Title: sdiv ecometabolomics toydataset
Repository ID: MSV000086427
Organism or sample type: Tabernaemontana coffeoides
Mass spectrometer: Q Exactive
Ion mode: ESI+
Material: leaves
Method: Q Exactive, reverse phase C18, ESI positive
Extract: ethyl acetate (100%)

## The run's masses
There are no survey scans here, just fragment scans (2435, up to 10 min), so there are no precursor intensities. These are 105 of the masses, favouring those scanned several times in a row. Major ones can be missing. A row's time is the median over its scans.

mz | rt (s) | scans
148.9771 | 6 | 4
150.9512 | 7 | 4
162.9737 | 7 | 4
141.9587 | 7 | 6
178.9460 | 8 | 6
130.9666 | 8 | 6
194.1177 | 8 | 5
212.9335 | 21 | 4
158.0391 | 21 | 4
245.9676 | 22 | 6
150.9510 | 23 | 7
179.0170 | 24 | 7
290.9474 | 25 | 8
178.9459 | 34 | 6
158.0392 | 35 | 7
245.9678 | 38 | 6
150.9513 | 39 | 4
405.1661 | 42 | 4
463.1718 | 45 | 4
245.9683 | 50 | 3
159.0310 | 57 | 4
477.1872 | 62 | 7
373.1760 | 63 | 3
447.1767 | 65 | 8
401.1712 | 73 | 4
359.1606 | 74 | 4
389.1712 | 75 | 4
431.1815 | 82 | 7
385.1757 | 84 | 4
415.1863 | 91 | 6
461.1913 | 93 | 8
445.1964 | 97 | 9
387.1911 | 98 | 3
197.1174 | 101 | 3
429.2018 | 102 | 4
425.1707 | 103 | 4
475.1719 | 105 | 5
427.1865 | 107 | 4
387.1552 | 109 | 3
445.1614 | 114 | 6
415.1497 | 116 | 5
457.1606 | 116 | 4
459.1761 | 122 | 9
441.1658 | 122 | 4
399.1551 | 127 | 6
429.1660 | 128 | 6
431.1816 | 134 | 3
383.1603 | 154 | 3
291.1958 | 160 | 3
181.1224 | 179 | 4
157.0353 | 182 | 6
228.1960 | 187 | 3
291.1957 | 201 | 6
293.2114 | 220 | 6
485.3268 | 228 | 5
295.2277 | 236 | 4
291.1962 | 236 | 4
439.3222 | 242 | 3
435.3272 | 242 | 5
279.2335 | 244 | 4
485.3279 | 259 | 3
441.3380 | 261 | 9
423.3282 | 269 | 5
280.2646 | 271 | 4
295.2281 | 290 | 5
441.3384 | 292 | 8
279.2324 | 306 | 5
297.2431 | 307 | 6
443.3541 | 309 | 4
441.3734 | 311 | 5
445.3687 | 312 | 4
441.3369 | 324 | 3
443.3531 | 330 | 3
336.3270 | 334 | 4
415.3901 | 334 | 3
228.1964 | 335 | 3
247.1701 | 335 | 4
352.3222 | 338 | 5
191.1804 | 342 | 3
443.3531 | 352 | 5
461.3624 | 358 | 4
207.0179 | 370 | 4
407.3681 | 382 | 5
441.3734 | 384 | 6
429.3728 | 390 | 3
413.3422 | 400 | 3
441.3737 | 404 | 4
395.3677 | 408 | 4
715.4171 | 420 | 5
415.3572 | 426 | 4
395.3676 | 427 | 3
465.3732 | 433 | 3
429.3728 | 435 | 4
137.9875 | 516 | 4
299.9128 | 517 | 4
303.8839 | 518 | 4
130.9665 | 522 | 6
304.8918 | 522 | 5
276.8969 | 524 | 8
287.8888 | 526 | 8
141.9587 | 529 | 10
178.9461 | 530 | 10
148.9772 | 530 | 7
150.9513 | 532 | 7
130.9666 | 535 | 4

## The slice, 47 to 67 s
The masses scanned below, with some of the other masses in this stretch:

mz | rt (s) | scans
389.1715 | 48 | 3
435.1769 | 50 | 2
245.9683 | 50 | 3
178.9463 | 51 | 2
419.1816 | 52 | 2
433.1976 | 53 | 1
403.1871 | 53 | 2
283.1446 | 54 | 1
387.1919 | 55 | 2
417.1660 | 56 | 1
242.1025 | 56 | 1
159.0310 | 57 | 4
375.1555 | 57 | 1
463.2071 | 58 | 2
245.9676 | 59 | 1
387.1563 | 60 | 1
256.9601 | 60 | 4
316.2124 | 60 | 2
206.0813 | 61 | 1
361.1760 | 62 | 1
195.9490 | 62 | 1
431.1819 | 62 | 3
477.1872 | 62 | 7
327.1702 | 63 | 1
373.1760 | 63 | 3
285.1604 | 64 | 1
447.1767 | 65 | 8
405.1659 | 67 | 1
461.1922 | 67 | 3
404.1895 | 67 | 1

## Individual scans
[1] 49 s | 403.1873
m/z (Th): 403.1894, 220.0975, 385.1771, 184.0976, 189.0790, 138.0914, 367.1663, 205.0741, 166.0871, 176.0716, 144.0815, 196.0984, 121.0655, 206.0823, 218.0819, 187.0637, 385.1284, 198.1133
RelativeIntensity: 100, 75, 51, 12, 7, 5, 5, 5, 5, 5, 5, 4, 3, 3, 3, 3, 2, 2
Fragment formulas: 385.1771 C21H25N2O5+, 367.1663 C21H23N2O4+, 220.0975 C12H14NO3+, 184.0976 C9H14NO3+, 166.0871 C9H12NO2+, 138.0914 C8H12NO+. Likely formula C21H26N2O6 ([M+H]+, ion C21H27N2O6+). Confidence 0.94. Likely class: Indoles and derivatives.

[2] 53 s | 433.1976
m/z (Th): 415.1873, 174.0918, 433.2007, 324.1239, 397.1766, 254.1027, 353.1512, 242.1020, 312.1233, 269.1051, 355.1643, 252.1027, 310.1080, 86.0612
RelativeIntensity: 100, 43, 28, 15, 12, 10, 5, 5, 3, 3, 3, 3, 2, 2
Assigned ions: 415.1873 C22H27N2O6+, 324.1239 C19H18NO4+, 174.0918 C11H12NO+. Likely formula C22H28N2O7 ([M+H]+, ion C22H29N2O7+). Confidence 0.96.

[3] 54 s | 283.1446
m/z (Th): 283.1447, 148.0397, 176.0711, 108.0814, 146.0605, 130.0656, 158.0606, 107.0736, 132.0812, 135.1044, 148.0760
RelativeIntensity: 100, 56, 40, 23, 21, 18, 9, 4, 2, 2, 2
Assigned ions: 176.0711 C10H10NO2+, 158.0606 C10H8NO+, 148.0397 C8H6NO2+, 146.0605 C9H8NO+, 130.0656 C9H8N+, 108.0814 C7H10N+. Likely formula C17H18N2O2 ([M+H]+, ion C17H19N2O2+). Confidence 0.79.

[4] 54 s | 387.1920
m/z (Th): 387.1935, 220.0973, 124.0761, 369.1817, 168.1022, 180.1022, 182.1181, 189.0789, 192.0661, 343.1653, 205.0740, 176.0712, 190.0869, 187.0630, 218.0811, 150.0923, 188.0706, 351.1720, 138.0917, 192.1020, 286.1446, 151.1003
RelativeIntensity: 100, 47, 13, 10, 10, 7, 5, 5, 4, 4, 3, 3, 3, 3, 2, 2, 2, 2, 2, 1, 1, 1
Assigned product ions: 220.0973 C12H14NO3+, 124.0761 C7H10NO+. Likely formula C21H26N2O5 ([M+H]+, ion C21H27N2O5+). Confidence 0.98.

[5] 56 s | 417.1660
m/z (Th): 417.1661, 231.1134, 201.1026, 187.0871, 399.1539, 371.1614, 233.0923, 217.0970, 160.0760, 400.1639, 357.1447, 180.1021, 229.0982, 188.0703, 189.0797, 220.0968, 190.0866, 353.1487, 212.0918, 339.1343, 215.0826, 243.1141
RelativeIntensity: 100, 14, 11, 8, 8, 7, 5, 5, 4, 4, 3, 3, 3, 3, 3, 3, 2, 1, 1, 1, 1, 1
Ion formula C21H25N2O7+; adduct and structure open. Confidence 0.98.

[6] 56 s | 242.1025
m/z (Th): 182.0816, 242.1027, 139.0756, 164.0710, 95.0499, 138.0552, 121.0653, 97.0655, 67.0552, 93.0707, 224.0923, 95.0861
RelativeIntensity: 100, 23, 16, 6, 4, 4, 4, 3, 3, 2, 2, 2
Peaks explained: 182.0816 C9H12NO3+, 139.0756 C8H11O2+. Likely formula C11H15NO5 ([M+H]+, ion C11H16NO5+). Confidence 0.77.
Chance of each structure for C11H15NO5 [M+H]+: CCC1(C(=O)OC)NC(=O)C2CC(=O)OC21C, p=11% | CC12C(=O)N(CCO)C(=O)C1(O)C1CCC2O1 (in silico), p=6% | COC(=O)C(O)CN1C(=O)C2C(C1=O)C2(C)C, p=4% | none of these, p=79%

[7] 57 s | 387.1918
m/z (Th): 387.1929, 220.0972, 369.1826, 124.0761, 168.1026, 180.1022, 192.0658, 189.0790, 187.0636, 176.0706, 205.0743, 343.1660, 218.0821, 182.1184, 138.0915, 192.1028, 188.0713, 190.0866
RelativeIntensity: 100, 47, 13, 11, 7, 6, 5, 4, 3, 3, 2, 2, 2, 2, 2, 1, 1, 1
Fragments: 369.1826 C21H25N2O4+, 220.0972 C12H14NO3+, 124.0761 C7H10NO+. Likely formula C21H26N2O5 ([M+H]+, ion C21H27N2O5+). Confidence 0.98.

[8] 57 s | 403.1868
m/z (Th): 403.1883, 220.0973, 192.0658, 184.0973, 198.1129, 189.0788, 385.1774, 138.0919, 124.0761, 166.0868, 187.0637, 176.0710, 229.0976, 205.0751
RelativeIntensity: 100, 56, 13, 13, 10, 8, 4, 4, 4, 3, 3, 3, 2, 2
Assigned ions: 220.0973 C12H14NO3+, 198.1129 C10H16NO3+, 192.0658 C10H10NO3+, 184.0973 C9H14NO3+. Likely formula C21H26N2O6 ([M+H]+, ion C21H27N2O6+). Confidence 0.96. Likely class: Indoles and derivatives.

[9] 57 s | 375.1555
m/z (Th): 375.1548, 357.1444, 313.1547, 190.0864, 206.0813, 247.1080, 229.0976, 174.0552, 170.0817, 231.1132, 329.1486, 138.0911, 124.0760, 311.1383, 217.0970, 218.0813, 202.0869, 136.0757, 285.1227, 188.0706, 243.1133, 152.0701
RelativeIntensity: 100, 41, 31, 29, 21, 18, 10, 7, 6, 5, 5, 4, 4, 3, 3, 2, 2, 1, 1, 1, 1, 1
Assigned product ions: 357.1444 C19H21N2O5+, 313.1547 C18H21N2O3+, 206.0813 C11H12NO3+, 190.0864 C11H12NO2+. Likely formula C19H22N2O6 ([M+H]+, ion C19H23N2O6+). Confidence 0.95.

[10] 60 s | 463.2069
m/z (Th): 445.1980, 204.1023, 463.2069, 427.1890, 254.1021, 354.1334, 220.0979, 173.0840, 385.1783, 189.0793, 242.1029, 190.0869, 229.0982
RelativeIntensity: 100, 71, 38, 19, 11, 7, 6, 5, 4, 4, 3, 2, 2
Losses from the precursor: H2O to 445.1980, 2 H2O to 427.1890. Ranked ion formulas (unconfirmed): C23H31N2O8+, score 0.54. The first would be C23H30N2O8 as [M+H]+. Assuming C23H31N2O8+: assigned ions: 445.1980 C23H29N2O7+, 204.1023 C12H14NO2+.

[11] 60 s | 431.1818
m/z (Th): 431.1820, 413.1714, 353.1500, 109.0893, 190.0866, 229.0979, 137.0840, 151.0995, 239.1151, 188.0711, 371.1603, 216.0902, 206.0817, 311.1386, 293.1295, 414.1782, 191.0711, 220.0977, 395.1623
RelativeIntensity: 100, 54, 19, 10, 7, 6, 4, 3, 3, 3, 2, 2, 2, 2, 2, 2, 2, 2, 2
Fragment formulas: 413.1714 C22H25N2O6+, 353.1500 C20H21N2O4+, 190.0866 C11H12NO2+. Likely formula C22H26N2O7 ([M+H]+, ion C22H27N2O7+). Confidence 0.92.

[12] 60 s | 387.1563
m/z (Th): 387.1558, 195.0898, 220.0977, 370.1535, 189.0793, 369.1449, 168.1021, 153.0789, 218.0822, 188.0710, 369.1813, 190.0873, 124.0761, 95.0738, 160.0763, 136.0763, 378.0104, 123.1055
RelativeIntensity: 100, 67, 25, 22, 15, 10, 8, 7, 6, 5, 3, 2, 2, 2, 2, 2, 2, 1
Fragments: 369.1449 C20H21N2O5+, 220.0977 C12H14NO3+, 218.0822 C12H12NO3+, 188.0710 C11H10NO2+, 168.1021 C9H14NO2+. Tentative composition C20H23N2O6+. Confidence 0.53.
Chance of each structure: COc1c2c(cc3c1C(CC(=O)c1ccc([NH+]([O-])O)cc1)N(C)CC3)OCO2 as [M+H]+, p=7% | Humosine A, CN1CCc2cc3c(cc2C1C1OC(O)c2c1ccc1c2OCO1)OCO3 as [M+NH4]+, p=6% | COc1c2c(cc3c1C(CC(=O)c1cccc(N(O)O)c1)N(C)CC3)OCO2 as [M+H]+, p=4% | none of these, p=83%

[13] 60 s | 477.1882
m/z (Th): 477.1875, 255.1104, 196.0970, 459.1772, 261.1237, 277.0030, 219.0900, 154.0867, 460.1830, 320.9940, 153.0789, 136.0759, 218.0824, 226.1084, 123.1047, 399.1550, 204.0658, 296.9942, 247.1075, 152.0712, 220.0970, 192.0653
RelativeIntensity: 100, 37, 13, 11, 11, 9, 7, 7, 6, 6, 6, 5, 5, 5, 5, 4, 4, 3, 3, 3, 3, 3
Losses from the precursor: H2O to 459.1772. Ranked ion formulas (unconfirmed): C23H29N2O9+, score 0.40.

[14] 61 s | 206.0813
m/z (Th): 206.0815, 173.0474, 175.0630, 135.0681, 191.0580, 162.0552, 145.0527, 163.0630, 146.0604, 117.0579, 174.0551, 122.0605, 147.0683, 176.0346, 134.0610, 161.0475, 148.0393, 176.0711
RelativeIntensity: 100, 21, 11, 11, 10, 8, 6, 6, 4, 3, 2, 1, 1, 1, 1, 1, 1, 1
Peaks explained: 174.0551 C10H8NO2+, 162.0552 C9H8NO2+, 146.0604 C9H8NO+, 122.0605 C7H8NO+. Ion formula C11H12NO3+; adduct and structure open. Confidence 1.00.

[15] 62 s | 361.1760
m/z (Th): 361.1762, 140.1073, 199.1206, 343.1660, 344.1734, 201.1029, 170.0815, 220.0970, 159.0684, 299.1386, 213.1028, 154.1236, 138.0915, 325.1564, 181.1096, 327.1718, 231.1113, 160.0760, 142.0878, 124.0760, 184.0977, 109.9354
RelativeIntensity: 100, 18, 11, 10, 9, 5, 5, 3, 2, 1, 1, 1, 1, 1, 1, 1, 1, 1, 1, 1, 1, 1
Losses from the precursor: H2O to 343.1660. Peaks explained: 343.1660 C19H23N2O4+, 201.1029 C12H13N2O+, 170.0815 C8H12NO3+, 140.1073 C8H14NO+. Likely formula C19H24N2O5 ([M+H]+, ion C19H25N2O5+). Confidence 0.73.

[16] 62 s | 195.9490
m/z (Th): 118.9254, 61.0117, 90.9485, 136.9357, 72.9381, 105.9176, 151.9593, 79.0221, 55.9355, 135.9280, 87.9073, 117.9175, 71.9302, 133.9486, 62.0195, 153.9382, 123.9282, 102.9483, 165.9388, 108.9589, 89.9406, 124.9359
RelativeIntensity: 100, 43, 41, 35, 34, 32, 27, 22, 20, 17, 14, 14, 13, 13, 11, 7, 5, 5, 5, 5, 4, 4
Likely inorganic or metal-containing ion. Confidence 0.80.

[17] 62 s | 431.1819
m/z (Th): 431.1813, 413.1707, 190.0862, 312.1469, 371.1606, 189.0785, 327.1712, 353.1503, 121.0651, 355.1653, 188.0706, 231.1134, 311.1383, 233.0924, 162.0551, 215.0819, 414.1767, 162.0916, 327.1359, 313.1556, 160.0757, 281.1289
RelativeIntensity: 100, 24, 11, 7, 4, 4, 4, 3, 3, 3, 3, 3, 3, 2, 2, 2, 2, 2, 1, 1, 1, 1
Fragments: 413.1707 C22H25N2O6+, 312.1469 C15H22NO6+, 190.0862 C11H12NO2+. Likely formula C22H26N2O7 ([M+H]+, ion C22H27N2O7+). Confidence 0.93.

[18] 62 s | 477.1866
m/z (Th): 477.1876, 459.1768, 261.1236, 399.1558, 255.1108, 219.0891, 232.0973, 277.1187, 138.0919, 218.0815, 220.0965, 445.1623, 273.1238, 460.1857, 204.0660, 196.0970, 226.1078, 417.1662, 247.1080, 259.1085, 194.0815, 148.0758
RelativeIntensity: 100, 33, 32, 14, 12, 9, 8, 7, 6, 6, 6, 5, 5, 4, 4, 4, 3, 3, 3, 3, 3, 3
Losses from the precursor: H2O to 459.1768, CH4O to 445.1623, C2H4O2 to 417.1662. Ranked ion formulas (unconfirmed): C23H29N2O9+, score 0.46.

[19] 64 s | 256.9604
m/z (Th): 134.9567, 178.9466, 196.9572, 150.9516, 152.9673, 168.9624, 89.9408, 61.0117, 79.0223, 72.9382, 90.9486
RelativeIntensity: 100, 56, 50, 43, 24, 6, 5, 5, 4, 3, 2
Likely inorganic or metal-containing ion. Confidence 0.80.

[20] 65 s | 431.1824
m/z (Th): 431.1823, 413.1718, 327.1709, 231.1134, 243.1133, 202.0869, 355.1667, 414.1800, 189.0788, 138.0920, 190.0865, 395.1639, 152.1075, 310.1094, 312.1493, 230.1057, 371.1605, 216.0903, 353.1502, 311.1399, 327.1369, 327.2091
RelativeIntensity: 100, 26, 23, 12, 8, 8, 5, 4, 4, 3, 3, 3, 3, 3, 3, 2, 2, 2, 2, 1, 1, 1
Assigned product ions: 413.1718 C22H25N2O6+, 327.1709 C19H23N2O3+. Likely formula C22H26N2O7 ([M+H]+, ion C22H27N2O7+). Confidence 0.92.

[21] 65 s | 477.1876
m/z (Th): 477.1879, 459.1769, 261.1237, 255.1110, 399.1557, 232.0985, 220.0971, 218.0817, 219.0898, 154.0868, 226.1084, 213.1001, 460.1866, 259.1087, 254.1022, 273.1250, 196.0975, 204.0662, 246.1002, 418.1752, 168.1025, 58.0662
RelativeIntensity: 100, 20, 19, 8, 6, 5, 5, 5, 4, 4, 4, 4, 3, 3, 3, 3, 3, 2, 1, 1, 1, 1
Losses from the precursor: H2O to 459.1769. Fragments with one fitting formula: 58.0662 C3H8N+. Ranked ion formulas (unconfirmed): C23H29N2O9+, score 0.48.

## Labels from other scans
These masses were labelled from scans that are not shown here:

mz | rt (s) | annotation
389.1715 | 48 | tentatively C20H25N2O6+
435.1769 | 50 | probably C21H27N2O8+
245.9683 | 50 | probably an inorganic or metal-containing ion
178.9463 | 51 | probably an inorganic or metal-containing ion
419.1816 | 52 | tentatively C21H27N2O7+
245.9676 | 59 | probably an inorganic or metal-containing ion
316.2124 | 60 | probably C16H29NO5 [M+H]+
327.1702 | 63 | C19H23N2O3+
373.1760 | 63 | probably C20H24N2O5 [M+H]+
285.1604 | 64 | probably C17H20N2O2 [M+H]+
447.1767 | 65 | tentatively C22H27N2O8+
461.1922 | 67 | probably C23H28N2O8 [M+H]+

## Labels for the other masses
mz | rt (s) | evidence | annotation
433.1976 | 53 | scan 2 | probably C22H28N2O7 [M+H]+
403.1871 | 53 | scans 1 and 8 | probably C21H26N2O6 [M+H]+
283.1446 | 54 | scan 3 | probably C17H18N2O2 [M+H]+
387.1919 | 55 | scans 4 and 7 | probably C21H26N2O5 [M+H]+
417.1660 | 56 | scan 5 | C21H25N2O7+
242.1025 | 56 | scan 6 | probably C11H15NO5 [M+H]+
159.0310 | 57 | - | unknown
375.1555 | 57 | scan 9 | probably C19H22N2O6 [M+H]+
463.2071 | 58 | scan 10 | unknown
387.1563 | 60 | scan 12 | tentatively C20H23N2O6+
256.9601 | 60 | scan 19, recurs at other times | probably an inorganic or metal-containing ion (perhaps background, or a peak's tail)
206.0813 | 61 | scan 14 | C11H12NO3+
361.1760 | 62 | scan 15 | probably C19H24N2O5 [M+H]+
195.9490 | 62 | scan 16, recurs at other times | probably an inorganic or metal-containing ion (perhaps background, or a peak's tail)
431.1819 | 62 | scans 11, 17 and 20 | probably C22H26N2O7 [M+H]+
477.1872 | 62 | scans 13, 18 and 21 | unknown
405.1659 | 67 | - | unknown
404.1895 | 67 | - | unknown